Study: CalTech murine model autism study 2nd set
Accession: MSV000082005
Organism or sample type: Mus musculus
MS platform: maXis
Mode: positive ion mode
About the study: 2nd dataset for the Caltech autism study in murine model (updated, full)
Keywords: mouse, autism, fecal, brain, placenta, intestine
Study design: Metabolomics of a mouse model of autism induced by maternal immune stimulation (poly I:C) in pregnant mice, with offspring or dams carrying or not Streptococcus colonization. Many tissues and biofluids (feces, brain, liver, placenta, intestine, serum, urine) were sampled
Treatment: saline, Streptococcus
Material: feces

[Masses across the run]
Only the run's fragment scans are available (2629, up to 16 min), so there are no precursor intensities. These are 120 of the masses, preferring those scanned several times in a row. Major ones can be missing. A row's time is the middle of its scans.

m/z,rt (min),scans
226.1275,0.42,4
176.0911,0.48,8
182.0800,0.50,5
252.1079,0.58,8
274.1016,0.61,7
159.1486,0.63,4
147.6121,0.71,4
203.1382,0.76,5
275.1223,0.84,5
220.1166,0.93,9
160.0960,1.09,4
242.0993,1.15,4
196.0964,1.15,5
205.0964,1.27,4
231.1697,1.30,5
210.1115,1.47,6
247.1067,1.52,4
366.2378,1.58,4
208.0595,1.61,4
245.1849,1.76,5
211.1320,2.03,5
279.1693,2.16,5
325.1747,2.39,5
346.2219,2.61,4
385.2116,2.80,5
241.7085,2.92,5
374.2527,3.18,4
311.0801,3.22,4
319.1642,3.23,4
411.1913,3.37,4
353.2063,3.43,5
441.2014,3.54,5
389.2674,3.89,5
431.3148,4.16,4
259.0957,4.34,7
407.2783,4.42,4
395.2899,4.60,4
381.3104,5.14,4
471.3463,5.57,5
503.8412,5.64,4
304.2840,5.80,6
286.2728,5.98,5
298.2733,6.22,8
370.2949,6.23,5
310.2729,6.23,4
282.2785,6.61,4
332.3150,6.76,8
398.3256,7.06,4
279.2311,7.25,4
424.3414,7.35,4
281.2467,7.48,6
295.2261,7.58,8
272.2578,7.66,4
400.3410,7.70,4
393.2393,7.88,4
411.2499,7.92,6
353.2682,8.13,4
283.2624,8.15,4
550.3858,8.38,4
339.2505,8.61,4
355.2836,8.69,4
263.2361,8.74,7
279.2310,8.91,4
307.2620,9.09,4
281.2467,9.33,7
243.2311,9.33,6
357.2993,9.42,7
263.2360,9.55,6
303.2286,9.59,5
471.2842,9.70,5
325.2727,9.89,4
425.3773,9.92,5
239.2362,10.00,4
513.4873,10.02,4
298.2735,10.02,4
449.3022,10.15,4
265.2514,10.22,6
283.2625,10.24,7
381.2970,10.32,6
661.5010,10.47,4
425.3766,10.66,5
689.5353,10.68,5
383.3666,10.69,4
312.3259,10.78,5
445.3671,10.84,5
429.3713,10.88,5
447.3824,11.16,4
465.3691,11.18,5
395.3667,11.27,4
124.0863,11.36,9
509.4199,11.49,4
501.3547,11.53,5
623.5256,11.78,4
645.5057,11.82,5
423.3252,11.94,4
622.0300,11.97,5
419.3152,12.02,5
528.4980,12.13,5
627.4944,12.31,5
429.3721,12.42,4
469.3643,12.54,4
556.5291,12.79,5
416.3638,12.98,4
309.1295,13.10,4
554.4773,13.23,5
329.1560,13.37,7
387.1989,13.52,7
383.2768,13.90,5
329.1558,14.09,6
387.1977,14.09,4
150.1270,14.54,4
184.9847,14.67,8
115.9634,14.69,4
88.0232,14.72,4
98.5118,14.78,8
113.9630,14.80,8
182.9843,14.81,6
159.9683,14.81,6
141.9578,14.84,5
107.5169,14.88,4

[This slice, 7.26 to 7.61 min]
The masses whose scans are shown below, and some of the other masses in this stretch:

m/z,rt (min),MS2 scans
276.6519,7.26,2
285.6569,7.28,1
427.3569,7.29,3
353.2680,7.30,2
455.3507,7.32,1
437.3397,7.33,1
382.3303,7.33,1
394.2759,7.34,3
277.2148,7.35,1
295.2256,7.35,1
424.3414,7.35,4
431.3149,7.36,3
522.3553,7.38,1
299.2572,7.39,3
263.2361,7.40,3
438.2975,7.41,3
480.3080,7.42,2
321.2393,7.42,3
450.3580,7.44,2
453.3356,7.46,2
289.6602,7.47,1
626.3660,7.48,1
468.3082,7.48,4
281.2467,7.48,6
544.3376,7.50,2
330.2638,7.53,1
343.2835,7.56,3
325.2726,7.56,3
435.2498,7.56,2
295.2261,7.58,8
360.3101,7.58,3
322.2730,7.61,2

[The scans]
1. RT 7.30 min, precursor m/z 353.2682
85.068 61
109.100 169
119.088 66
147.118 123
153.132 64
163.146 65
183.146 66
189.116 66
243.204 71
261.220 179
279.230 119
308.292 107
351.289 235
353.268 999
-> Best ion formula, uncertain: C21H37O4+.

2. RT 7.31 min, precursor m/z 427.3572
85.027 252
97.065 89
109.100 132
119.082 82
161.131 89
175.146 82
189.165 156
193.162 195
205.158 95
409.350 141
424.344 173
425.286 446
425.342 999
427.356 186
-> Best ion formula, uncertain: C29H47O2+.

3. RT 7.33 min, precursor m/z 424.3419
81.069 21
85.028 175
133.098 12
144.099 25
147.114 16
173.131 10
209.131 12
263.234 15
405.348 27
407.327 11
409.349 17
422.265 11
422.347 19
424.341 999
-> Ion formula C25H46NO4+; adduct and structure open. Likely class: Fatty Acyls.
Annotated peaks:
81.069 C6H9+
85.028 C4H5O2+
173.131 C13H17+
209.131 C16H17+
424.341 C25H46NO4+ (precursor)

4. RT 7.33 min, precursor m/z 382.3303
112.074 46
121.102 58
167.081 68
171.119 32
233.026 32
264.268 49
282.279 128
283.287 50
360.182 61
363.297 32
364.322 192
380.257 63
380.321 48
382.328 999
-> By mass alone: 167.081 C8H11N2O2+. No formula scored well. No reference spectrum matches.

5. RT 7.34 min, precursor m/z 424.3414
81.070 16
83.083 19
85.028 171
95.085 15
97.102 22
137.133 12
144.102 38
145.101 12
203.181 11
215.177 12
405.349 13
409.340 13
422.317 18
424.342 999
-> Ion formula C25H46NO4+; adduct and structure open.
Annotated peaks:
81.070 C6H9+
85.028 C4H5O2+
95.085 C7H11+
144.102 C7H14NO2+
145.101 C11H13+
424.342 C25H46NO4+ (precursor)

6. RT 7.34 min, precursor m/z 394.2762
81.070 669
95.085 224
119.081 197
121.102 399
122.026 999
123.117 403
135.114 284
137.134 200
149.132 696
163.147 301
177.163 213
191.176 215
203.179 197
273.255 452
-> [M+H]+ of C23H39NO2S; best candidate, uncertain: S-geranylgeranyl-cysteine, CC(C)=CCCC(C)=CCCC(C)=CCCC(C)=CCSCC(N)C(=O)O. Likely class: Prenol lipids.
Annotated peaks:
81.070 C6H9+
95.085 C7H11+
121.102 C9H13+
122.026 C3H8NO2S+
123.117 C9H15+
149.132 C11H17+
163.147 C12H19+
177.163 C13H21+
203.179 C15H23+
273.255 C20H33+
Chance of each structure for C23H39NO2S [M+H]+:
S-geranylgeranyl-cysteine, CC(C)=CCCC(C)=CCCC(C)=CCCC(C)=CCSCC(N)C(=O)O (0.54)
CC(C)=CCCC(C)=CCC(C=C(C)CCC=C(C)C)SCC(N)C(=O)O (0.06)
CC(C)=CCCC(C)=CCCC(C)=CCCC(C)=CCNC(CS)C(=O)O (0.05)
CC(C)=CCCC(C)=CCCC(C)=CCCC(C)=CCOC(=O)C(N)CS (0.03)
other (0.32)

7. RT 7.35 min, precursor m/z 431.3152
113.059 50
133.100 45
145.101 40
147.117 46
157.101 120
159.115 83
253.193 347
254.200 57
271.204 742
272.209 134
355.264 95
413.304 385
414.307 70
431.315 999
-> Ion formula C27H43O4+; adduct and structure open. Likely class: Steroids and steroid derivatives.
Annotated peaks:
113.059 C6H9O2+
133.100 C10H13+
145.101 C11H13+
147.117 C11H15+
157.101 C12H13+
159.115 C12H15+
253.193 C19H25+
271.204 C19H27O+
413.304 C27H41O3+ (H2O lost)
431.315 C27H43O4+ (precursor)

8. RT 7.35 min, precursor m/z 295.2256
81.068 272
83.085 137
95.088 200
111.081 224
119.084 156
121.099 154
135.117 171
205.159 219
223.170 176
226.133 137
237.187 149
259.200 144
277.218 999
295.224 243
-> Best ion formula, uncertain: C18H31O3+.

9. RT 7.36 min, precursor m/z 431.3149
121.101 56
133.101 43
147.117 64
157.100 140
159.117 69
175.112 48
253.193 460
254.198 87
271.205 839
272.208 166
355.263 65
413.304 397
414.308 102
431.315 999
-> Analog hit: diosgenin | CC1CCC2(OC1)OC1CC3C4CC=C5CC(O)CCC5(C)C4CCC3(C)C1C2C | [M+H]+ | delta +15.9949 | +O. Likely C27H42O4, observed as [M+H]+. The scaffold is a hypothesis.
Annotated peaks:
121.101 C9H13+
133.101 C10H13+
147.117 C11H15+
157.100 C12H13+
159.117 C12H15+
253.193 C19H25+
271.205 C19H27O+
431.315 C27H43O4+ (precursor)

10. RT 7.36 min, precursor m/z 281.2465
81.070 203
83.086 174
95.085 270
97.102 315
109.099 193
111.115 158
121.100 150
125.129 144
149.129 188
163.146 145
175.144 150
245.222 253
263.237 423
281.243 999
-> By mass alone: 121.100 C9H13+, 95.085 C7H11+, 83.086 C6H11+, 81.070 C6H9+. No formula scored well. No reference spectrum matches.

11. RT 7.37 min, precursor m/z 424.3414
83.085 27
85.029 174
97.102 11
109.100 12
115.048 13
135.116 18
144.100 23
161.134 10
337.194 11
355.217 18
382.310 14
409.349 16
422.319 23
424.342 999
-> Ion formula C25H46NO4+; adduct and structure open.
Annotated peaks:
83.085 C6H11+
85.029 C4H5O2+
97.102 C7H13+
109.100 C8H13+
135.116 C10H15+
144.100 C7H14NO2+
424.342 C25H46NO4+ (precursor)

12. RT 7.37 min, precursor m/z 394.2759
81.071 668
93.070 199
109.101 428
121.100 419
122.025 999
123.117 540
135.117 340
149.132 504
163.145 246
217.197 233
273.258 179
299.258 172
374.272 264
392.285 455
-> Ion formula C23H40NO2S+; adduct and structure open. A better scan would help confirm this.

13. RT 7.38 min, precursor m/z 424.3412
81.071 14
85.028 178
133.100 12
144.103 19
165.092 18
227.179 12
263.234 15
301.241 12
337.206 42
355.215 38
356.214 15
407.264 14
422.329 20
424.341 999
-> Ion formula C25H46NO4+; adduct and structure open. Likely class: Fatty Acyls.
Annotated peaks:
85.028 C4H5O2+
133.100 C10H13+
227.179 C17H23+
424.341 C25H46NO4+ (precursor)

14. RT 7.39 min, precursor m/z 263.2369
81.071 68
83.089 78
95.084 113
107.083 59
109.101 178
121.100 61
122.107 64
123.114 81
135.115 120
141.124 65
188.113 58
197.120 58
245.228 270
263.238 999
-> By mass alone: 121.100 C9H13+, 109.101 C8H13+. No formula scored well. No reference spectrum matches.

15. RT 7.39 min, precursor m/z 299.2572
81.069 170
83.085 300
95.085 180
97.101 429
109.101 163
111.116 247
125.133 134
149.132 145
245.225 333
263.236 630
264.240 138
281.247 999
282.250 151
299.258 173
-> Ion formula C18H35O3+; adduct and structure open.
Annotated peaks:
81.069 C6H9+
83.085 C6H11+
95.085 C7H11+
97.101 C7H13+
109.101 C8H13+
111.116 C8H15+
125.133 C9H17+
149.132 C11H17+
245.225 C18H29+ (3 H2O lost)
263.236 C18H31O+ (2 H2O lost)
281.247 C18H33O2+ (H2O lost)
299.258 C18H35O3+ (precursor)

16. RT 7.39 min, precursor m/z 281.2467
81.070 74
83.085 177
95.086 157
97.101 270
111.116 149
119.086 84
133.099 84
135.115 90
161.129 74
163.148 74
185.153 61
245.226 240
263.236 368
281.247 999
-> Likely formula C18H32O2 ([M+H]+, ion C18H33O2+). Likely class: Fatty Acyls.
Annotated peaks:
81.070 C6H9+
83.085 C6H11+
95.086 C7H11+
97.101 C7H13+
111.116 C8H15+
119.086 C9H11+
163.148 C12H19+
185.153 C11H21O2+ (C7H12 lost)
245.226 C18H29+ (2 H2O lost)
263.236 C18H31O+ (H2O lost)
281.247 C18H33O2+ (precursor)

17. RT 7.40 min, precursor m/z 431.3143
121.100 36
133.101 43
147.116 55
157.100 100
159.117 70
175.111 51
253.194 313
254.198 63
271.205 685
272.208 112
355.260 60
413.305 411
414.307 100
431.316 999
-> Ion formula C27H43O4+; adduct and structure open. Likely class: Steroids and steroid derivatives.
Annotated peaks:
121.100 C9H13+
133.101 C10H13+
147.116 C11H15+
157.100 C12H13+
159.117 C12H15+
175.111 C12H15O+
253.194 C19H25+
271.205 C19H27O+
413.305 C27H41O3+ (H2O lost)
431.316 C27H43O4+ (precursor)

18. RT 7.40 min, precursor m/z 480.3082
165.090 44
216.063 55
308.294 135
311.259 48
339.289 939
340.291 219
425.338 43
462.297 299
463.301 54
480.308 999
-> LPE 18:1, C23H46NO7P, [M+H]+; lysophosphatidylethanolamine by its class-specific fragments.
Annotated peaks:
165.090 C10H13O2+
216.063 C5H15NO6P+
308.294 C20H38NO+
339.289 C21H39O3+
462.297 C23H45NO6P+ (H2O lost)
480.308 C23H47NO7P+ (precursor)

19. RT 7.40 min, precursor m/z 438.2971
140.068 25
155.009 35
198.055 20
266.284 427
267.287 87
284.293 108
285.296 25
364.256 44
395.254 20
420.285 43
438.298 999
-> Level 3: C21H44NO6P | [M+H]+ | LPE O-16:1 or isomer. Compound class: ether lysophosphatidylethanolamine.
Annotated peaks:
155.009 C3H8O5P+
266.284 C18H36N+
284.293 C18H38NO+
420.285 C21H43NO5P+ (H2O lost)
438.298 C21H45NO6P+ (precursor)

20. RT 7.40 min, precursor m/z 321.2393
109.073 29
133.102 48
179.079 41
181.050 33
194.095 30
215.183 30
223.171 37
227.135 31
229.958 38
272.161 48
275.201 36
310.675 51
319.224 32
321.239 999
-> Ion formula C18H34NaO3+; adduct and structure open. This ion alone may not settle the call.

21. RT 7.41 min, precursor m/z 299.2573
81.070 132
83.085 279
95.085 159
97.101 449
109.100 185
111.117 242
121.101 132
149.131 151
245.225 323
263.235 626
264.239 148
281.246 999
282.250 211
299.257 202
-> Ion formula C18H35O3+; adduct and structure open.
Annotated peaks:
81.070 C6H9+
83.085 C6H11+
95.085 C7H11+
97.101 C7H13+
109.100 C8H13+
111.117 C8H15+
121.101 C9H13+
149.131 C11H17+
245.225 C18H29+ (3 H2O lost)
263.235 C18H31O+ (2 H2O lost)
281.246 C18H33O2+ (H2O lost)
299.257 C18H35O3+ (precursor)

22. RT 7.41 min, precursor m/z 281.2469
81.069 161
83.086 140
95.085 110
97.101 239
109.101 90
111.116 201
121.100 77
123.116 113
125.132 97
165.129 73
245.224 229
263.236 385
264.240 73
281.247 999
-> Likely formula C18H32O2 ([M+H]+, ion C18H33O2+). Likely class: Fatty Acyls.
Annotated peaks:
81.069 C6H9+
83.086 C6H11+
95.085 C7H11+
97.101 C7H13+
109.101 C8H13+
111.116 C8H15+
123.116 C9H15+
125.132 C9H17+
245.224 C18H29+ (2 H2O lost)
263.236 C18H31O+ (H2O lost)
281.247 C18H33O2+ (precursor)

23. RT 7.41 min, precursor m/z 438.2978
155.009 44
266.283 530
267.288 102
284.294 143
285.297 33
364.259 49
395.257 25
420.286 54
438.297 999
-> Tentative: LPE O-16:1 (C21H44NO6P, [M+H]+).
Annotated peaks:
155.009 C3H8O5P+
266.283 C18H36N+
284.294 C18H38NO+
364.259 C18H39NO4P+ (C3H6O2 lost)
420.286 C21H43NO5P+ (H2O lost)
438.297 C21H45NO6P+ (precursor)

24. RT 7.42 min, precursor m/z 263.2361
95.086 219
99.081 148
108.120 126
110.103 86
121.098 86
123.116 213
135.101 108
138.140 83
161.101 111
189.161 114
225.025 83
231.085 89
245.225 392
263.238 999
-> Precursor loses H2O to 245.225. By mass alone: 123.116 C9H15+, 95.086 C7H11+. No formula scored well. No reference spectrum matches.

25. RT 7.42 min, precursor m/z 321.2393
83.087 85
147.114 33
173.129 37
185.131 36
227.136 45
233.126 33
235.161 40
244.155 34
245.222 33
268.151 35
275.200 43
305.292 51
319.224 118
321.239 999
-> Ion formula C18H34NaO3+; adduct and structure open. This ion alone may not settle the call.

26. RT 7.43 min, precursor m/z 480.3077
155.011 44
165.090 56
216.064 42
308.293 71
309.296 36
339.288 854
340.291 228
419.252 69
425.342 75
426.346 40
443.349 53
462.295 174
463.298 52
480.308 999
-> Fragments are those of a lysophosphatidylethanolamine. Mass fits LPE 18:1, C23H46NO7P, as [M+H]+. Double-bond position and branching are not determined.
Annotated peaks:
165.090 C10H13O2+
308.293 C20H38NO+
339.288 C21H39O3+
419.252 C21H40O6P+ (C2H7NO lost)
462.295 C23H45NO6P+ (H2O lost)
480.308 C23H47NO7P+ (precursor)

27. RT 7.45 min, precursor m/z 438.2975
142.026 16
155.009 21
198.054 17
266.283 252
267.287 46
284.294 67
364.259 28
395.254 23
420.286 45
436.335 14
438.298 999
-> Level 3: C21H44NO6P | [M+H]+ | LPE O-16:1 or isomer. Class: ether lysophosphatidylethanolamine.
Annotated peaks:
142.026 C2H9NO4P+
155.009 C3H8O5P+
266.283 C18H36N+
284.294 C18H38NO+
364.259 C18H39NO4P+ (C3H6O2 lost)
420.286 C21H43NO5P+ (H2O lost)
438.298 C21H45NO6P+ (precursor)

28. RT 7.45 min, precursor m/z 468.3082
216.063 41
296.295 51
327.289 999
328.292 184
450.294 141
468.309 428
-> Level 3: LPE 17:0 | C22H46NO7P | [M+H]+.
Annotated peaks:
216.063 C5H15NO6P+
296.295 C19H38NO+
327.289 C20H39O3+
450.294 C22H45NO6P+ (H2O lost)
468.309 C22H47NO7P+ (precursor)

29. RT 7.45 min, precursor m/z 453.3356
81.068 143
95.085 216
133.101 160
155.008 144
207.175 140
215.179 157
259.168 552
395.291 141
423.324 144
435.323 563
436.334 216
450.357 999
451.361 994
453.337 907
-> Best ion formula, uncertain: C30H45O3+. A better scan would help confirm this.

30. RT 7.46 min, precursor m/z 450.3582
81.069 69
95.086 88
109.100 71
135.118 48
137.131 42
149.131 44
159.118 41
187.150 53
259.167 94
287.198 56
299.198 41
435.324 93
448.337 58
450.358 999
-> Best ion formula, uncertain: C27H48NO4+. A better scan would help confirm this.

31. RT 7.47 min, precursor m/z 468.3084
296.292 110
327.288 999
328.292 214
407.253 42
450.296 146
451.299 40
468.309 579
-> Lipid: LPE 17:0 (C22H46NO7P, [M+H]+).
Annotated peaks:
296.292 C19H38NO+
327.288 C20H39O3+
407.253 C20H40O6P+ (C2H7NO lost)
450.296 C22H45NO6P+ (H2O lost)
468.309 C22H47NO7P+ (precursor)

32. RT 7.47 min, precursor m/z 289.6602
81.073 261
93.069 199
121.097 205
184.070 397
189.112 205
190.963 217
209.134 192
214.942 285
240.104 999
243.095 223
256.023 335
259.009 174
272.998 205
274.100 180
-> No formula scored well. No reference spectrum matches.

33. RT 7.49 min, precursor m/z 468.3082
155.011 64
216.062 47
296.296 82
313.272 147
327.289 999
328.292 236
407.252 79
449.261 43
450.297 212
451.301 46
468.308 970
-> LPE 17:0, C22H46NO7P, [M+H]+; lysophosphatidylethanolamine by its class-specific fragments.
Annotated peaks:
155.011 C3H8O5P+
216.062 C5H15NO6P+
313.272 C19H37O3+
327.289 C20H39O3+
450.297 C22H45NO6P+ (H2O lost)
468.308 C22H47NO7P+ (precursor)

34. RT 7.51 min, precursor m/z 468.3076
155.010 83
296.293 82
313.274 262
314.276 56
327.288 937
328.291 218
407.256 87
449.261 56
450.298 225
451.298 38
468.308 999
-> Lipid: LPE 17:0 (C22H46NO7P, [M+H]+).
Annotated peaks:
155.010 C3H8O5P+
296.293 C19H38NO+
313.274 C19H37O3+
327.288 C20H39O3+
407.256 C20H40O6P+ (C2H7NO lost)
450.298 C22H45NO6P+ (H2O lost)
468.308 C22H47NO7P+ (precursor)

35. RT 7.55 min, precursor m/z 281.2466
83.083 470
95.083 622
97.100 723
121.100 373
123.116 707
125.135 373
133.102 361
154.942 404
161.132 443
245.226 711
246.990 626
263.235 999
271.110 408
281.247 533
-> Ion formula C18H33O2+; adduct and structure open.

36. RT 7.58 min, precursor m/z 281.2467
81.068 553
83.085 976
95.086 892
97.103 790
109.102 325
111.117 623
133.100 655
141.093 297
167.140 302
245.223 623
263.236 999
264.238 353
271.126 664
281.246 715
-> Ion formula C18H33O2+; adduct and structure open.

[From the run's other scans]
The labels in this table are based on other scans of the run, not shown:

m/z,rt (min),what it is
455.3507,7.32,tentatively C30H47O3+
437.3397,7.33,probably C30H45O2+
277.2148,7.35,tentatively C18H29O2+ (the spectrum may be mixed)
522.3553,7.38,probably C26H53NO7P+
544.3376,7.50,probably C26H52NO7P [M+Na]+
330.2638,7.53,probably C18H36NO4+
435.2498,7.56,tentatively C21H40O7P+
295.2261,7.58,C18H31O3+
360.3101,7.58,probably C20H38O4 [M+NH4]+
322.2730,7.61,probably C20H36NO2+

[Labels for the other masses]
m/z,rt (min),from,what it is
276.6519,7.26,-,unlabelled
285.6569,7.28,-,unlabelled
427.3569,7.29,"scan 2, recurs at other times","tentatively C29H47O2+ (perhaps background, or a peak's tail)"
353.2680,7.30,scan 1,tentatively C21H37O4+
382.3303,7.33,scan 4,unlabelled
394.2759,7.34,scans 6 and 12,"tentatively S-geranylgeranyl-cysteine, C23H39NO2S [M+H]+"
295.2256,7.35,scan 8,tentatively C18H31O3+
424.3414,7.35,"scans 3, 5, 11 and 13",C25H46NO4+
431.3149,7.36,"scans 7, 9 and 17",probably C27H42O4 [M+H]+
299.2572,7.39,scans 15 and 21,C18H35O3+
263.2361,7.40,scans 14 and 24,unlabelled
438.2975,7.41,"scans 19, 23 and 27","tentatively LPE O-16:1 or an isomer, C21H44NO6P [M+H]+"
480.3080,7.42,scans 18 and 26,"LPE 18:1, C23H46NO7P [M+H]+"
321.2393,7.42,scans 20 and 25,probably C18H34NaO3+
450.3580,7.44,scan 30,tentatively C27H48NO4+
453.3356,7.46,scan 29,tentatively C30H45O3+
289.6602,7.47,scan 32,unlabelled
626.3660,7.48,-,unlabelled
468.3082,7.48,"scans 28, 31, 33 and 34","LPE 17:0, C22H46NO7P [M+H]+"
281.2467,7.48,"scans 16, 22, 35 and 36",probably C18H32O2 [M+H]+
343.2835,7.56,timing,probably [M+H]+ of the molecule that gives 360.3101 (C20H38O4)
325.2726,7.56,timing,probably [M+H-H2O]+ of the molecule that gives 360.3101 (C20H38O4)

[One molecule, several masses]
- At 7.58 min, 3 masses probably come from one molecule, C20H38O4: 360.3101 [M+NH4]+, 343.2835 [M+H]+ and 325.2726 [M+H-H2O]+.